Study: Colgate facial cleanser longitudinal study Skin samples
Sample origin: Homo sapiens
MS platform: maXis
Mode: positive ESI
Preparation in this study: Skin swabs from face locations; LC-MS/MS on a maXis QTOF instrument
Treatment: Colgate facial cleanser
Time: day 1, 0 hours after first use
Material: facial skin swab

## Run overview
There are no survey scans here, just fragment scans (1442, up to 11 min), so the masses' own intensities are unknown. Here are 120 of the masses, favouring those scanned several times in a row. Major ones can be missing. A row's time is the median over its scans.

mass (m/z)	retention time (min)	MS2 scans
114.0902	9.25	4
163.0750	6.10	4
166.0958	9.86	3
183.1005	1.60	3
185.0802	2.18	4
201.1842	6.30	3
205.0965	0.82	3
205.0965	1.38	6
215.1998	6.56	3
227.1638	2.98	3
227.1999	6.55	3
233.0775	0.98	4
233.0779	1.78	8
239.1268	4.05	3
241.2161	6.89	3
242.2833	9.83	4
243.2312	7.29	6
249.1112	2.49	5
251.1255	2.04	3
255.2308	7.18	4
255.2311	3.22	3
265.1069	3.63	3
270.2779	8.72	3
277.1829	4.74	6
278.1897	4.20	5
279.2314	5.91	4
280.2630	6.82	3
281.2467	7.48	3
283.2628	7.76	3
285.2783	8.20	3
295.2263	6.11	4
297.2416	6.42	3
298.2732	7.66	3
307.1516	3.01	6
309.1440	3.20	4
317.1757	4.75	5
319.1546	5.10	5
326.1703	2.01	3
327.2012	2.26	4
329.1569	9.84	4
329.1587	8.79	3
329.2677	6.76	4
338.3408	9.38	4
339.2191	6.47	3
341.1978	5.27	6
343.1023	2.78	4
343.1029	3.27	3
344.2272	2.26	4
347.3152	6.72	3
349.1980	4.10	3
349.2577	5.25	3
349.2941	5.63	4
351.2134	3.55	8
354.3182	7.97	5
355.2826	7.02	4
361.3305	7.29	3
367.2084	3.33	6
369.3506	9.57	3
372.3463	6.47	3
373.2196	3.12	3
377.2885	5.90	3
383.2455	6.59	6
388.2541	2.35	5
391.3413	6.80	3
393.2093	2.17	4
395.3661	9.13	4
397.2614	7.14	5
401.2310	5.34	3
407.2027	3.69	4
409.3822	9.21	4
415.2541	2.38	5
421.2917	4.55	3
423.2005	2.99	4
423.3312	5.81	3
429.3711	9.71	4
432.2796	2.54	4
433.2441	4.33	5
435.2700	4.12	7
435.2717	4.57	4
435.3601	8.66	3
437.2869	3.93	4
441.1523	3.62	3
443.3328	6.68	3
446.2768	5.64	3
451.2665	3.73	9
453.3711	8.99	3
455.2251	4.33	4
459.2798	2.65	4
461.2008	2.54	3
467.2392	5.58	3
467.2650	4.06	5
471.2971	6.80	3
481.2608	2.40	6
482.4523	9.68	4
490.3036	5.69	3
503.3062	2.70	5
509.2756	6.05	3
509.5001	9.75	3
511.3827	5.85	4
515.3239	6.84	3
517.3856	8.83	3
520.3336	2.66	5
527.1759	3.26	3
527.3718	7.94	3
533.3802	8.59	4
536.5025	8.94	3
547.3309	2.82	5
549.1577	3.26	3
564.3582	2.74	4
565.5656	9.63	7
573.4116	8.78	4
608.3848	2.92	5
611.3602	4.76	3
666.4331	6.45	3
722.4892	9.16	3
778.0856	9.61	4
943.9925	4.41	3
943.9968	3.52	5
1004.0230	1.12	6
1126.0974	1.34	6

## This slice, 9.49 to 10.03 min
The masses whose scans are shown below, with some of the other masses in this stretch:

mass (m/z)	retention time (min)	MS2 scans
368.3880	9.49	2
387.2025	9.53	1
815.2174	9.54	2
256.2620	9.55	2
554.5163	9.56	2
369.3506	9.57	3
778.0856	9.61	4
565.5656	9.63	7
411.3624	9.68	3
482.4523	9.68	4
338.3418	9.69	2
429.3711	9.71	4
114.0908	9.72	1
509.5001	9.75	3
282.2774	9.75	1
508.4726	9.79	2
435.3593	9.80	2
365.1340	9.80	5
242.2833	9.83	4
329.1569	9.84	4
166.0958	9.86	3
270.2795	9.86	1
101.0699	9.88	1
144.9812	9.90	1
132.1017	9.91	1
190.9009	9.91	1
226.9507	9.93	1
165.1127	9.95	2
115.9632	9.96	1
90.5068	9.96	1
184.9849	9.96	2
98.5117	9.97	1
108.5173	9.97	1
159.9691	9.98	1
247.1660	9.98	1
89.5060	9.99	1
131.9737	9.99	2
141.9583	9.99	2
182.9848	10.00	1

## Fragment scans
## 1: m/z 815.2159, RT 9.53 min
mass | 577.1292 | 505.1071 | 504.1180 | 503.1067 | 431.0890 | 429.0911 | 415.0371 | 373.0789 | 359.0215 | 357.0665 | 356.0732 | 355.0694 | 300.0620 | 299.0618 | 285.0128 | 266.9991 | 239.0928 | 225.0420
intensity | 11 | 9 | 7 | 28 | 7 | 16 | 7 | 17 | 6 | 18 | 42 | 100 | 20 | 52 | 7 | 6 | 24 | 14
Reads as siloxane background ion. Estimated probability 0.95.

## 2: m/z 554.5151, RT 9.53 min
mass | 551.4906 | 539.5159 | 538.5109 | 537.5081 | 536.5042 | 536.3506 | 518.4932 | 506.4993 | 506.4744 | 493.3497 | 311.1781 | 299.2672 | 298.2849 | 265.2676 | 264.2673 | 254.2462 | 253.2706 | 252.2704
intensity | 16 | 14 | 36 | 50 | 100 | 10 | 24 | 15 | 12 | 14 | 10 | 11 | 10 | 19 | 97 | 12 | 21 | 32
Mass differences fit H2O to 536.5042, 2 H2O to 518.4932. Ion C34H68NO4+, likely [M+H]+ of C34H67NO4; structure open. Estimated probability 0.96. Likely class: Sphingolipids.

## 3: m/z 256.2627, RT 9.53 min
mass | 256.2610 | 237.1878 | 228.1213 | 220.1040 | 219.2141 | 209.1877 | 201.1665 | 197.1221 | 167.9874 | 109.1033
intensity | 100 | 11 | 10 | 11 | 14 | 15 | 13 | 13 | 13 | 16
Tentative composition C16H34NO+. Much of the strong signal is not assigned to this ion.

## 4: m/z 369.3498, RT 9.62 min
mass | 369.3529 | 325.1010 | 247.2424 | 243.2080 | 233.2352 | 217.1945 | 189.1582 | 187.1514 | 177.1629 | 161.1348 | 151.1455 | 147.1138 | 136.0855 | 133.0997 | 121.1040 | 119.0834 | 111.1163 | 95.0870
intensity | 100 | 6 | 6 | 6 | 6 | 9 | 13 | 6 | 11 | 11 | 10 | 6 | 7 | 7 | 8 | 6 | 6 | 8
Composition C27H45+; not identified further. A better scan would help confirm this.

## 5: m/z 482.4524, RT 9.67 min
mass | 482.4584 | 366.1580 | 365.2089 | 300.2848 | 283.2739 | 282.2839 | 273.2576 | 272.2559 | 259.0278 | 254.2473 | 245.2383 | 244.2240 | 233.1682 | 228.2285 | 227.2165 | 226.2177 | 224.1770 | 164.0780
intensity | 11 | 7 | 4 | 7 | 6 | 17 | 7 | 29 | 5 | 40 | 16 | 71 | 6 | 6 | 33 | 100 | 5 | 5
Ion C30H60NO3+, likely [M+H]+ of C30H59NO3; structure open. Estimated probability 0.85. Likely class: Fatty Acyls. A better scan would help confirm this.

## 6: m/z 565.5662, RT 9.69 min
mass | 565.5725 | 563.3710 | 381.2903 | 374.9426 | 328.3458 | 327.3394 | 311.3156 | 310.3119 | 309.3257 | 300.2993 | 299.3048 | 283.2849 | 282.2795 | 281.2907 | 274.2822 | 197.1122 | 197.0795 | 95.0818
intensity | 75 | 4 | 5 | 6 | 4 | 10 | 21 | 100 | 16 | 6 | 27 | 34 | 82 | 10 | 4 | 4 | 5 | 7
Tentative formulas, best first: C36H73N2O2+ 0.30.

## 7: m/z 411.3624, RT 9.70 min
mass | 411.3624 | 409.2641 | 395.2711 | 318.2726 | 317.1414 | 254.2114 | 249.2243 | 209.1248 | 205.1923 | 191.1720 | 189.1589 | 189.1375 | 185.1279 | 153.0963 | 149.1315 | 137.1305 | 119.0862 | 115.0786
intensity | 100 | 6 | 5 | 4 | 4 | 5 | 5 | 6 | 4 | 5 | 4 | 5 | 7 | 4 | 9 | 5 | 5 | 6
Tentative composition C29H47O+. A better scan would help confirm this.

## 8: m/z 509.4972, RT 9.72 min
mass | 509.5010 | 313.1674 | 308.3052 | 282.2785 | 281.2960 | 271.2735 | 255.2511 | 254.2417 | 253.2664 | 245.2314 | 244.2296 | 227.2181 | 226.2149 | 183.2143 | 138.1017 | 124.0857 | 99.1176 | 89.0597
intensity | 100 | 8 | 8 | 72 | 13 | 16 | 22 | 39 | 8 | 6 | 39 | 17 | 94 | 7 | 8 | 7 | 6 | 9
Small ions: 99.1176 C7H15+, 89.0597 C4H9O2+.

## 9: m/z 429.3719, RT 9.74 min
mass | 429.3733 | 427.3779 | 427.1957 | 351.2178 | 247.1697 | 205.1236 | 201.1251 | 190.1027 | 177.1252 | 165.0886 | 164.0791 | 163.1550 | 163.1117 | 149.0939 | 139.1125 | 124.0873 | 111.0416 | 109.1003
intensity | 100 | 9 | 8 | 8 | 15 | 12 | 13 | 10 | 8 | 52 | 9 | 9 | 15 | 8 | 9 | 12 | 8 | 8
Composition C29H49O2+; not identified further.

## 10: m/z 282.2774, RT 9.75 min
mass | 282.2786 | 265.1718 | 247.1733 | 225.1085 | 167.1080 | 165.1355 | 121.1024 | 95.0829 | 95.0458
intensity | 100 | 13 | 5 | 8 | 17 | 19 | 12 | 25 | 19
Tentative composition C18H36NO+. A better scan would help confirm this.

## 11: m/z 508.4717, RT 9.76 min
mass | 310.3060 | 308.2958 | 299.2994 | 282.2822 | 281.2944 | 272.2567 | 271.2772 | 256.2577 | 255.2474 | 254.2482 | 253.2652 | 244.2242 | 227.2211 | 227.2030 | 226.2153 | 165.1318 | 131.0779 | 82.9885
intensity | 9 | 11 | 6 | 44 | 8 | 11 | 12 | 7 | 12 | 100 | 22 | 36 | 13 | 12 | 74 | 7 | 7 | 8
Tentative composition C32H62NO3+. A better scan would help confirm this. Estimated probability 0.82.

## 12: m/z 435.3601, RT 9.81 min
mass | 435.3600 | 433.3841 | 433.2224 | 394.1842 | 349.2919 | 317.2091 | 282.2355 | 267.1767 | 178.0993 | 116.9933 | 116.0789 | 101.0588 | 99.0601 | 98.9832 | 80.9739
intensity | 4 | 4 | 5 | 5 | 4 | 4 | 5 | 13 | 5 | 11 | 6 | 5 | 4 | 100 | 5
Ion C24H52O4P+, likely [M+H]+ of C24H51O4P; structure open. Estimated probability 0.89. Likely class: Organic phosphoric acids and derivatives. A better scan would help confirm this.
Ranked candidates for C24H51O4P [M+H]+:
- Tris(2-ethylhexyl)phosphate, CCCCC(CC)COP(=O)(OCC(CC)CCCC)OCC(CC)CCCC: 0.43
- didodecyl hydrogen phosphate, CCCCCCCCCCCCOP(=O)(O)OCCCCCCCCCCCC: 0.04
- trioctyl phosphate, CCCCCCCCOP(=O)(OCCCCCCCC)OCCCCCCCC: 0.03
- none of these: 0.50

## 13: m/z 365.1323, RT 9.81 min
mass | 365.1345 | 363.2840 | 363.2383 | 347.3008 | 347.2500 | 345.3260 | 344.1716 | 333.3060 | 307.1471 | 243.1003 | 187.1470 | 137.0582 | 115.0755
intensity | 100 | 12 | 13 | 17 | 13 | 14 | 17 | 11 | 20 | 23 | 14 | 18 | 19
Tentative composition C20H22NaO5+. This ion alone may not settle the call.

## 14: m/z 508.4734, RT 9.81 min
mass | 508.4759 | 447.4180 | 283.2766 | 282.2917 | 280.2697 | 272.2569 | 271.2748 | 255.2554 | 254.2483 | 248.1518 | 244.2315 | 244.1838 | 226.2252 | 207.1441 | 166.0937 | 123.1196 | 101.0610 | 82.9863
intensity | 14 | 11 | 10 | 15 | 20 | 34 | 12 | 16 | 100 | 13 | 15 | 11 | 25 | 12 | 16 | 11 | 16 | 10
Tentative composition C32H62NO3+. A better scan would help confirm this. Estimated probability 0.82.

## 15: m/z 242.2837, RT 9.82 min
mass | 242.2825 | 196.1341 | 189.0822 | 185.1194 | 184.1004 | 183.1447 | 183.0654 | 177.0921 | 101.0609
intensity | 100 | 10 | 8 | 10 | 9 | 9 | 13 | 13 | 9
Tentative composition C16H36N+.

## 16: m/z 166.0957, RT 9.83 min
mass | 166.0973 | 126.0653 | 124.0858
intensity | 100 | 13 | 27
Mass differences fit C2H2O to 124.0858. Tentative composition C8H12N3O+. A better scan would help confirm this. Estimated probability 0.64.

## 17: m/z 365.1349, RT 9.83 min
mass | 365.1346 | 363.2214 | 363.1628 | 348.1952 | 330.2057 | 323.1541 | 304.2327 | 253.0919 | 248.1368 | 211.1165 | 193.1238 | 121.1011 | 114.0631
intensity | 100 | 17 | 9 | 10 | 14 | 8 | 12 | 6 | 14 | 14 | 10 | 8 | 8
Tentative composition C20H22NaO5+. This ion alone may not settle the call.

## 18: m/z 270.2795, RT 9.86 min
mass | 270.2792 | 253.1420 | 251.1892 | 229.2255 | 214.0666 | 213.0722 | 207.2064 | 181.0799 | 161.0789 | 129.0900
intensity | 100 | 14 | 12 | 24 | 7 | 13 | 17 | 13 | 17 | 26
Composition C17H36NO+; not identified further. A better scan would help confirm this. Much of the strong signal is not assigned to this ion.

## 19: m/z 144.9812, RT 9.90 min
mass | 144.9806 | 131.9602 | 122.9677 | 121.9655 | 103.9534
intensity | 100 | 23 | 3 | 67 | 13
Reads as inorganic or metal-containing ion. Estimated probability 0.80.

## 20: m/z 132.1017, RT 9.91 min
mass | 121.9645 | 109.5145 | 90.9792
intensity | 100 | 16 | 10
Composition C6H14NO2+; not identified further. A better scan would help confirm this. Much of the strong signal is not assigned to this ion.

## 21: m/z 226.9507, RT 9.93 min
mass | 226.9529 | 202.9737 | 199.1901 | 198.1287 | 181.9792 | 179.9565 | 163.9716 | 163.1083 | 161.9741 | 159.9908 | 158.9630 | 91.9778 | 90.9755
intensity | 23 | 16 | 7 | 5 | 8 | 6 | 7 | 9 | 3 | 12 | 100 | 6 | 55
Reads as salt cluster ion. Estimated probability 0.80.

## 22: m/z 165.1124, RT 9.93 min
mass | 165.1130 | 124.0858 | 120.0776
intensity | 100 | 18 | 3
Tentative composition C8H13N4+. Estimated probability 0.86.

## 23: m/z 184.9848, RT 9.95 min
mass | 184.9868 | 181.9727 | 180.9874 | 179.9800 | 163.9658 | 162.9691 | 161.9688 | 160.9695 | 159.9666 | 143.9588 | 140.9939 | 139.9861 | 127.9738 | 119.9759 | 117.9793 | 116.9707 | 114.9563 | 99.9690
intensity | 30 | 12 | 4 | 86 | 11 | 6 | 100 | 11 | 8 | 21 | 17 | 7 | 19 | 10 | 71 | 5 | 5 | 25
Reads as inorganic or metal-containing ion. Estimated probability 0.80.

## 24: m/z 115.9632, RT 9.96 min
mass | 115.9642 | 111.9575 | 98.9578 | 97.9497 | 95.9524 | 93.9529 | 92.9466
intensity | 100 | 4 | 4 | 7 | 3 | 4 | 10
Reads as inorganic or metal-containing ion. Estimated probability 0.80.

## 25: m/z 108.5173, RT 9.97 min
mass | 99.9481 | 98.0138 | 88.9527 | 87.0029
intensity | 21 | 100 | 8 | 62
Reads as inorganic or metal-containing ion. A better scan would help confirm this. Estimated probability 0.78.

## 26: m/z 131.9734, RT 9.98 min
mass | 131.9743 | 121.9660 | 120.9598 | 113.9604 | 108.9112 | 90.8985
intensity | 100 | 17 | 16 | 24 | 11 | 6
Reads as inorganic or metal-containing ion. Estimated probability 0.80.

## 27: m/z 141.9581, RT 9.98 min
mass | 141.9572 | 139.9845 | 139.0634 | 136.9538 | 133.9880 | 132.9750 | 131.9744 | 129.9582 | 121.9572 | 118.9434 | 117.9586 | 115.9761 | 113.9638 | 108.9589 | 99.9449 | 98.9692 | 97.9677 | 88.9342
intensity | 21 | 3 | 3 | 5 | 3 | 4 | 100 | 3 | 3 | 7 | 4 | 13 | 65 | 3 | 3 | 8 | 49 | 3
Reads as inorganic or metal-containing ion. Estimated probability 0.80.

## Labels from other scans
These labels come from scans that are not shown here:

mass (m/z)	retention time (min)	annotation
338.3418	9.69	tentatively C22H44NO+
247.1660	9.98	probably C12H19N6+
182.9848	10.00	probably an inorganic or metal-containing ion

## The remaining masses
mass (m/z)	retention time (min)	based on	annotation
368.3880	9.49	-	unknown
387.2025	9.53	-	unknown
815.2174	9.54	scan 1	probably a siloxane background ion
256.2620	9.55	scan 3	tentatively C16H34NO+ (the spectrum may be mixed)
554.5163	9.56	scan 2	probably C34H67NO4 [M+H]+
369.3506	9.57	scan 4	probably C27H45+
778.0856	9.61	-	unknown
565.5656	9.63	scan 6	unknown
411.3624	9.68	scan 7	tentatively C29H47O+
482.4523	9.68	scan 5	probably C30H59NO3 [M+H]+
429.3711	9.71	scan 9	probably C29H49O2+
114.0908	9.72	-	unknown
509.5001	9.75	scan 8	unknown
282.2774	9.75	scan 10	tentatively C18H36NO+
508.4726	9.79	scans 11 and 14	tentatively C32H62NO3+
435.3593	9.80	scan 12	probably C24H51O4P [M+H]+
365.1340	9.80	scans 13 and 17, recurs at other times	tentatively C20H22NaO5+ (perhaps background, or a peak's tail)
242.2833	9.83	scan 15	tentatively C16H36N+
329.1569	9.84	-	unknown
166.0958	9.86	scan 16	tentatively C8H12N3O+
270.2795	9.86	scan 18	probably C17H36NO+ (the spectrum may be mixed)
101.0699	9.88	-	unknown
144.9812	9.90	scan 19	probably an inorganic or metal-containing ion
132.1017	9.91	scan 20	probably C6H14NO2+ (the spectrum may be mixed)
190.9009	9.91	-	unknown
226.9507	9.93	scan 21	probably a salt cluster ion
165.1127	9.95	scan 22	tentatively C8H13N4+
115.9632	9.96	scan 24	probably an inorganic or metal-containing ion
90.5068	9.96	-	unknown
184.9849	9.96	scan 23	probably an inorganic or metal-containing ion
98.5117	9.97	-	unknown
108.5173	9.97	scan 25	probably an inorganic or metal-containing ion
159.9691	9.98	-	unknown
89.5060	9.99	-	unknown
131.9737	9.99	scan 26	probably an inorganic or metal-containing ion
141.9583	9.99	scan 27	probably an inorganic or metal-containing ion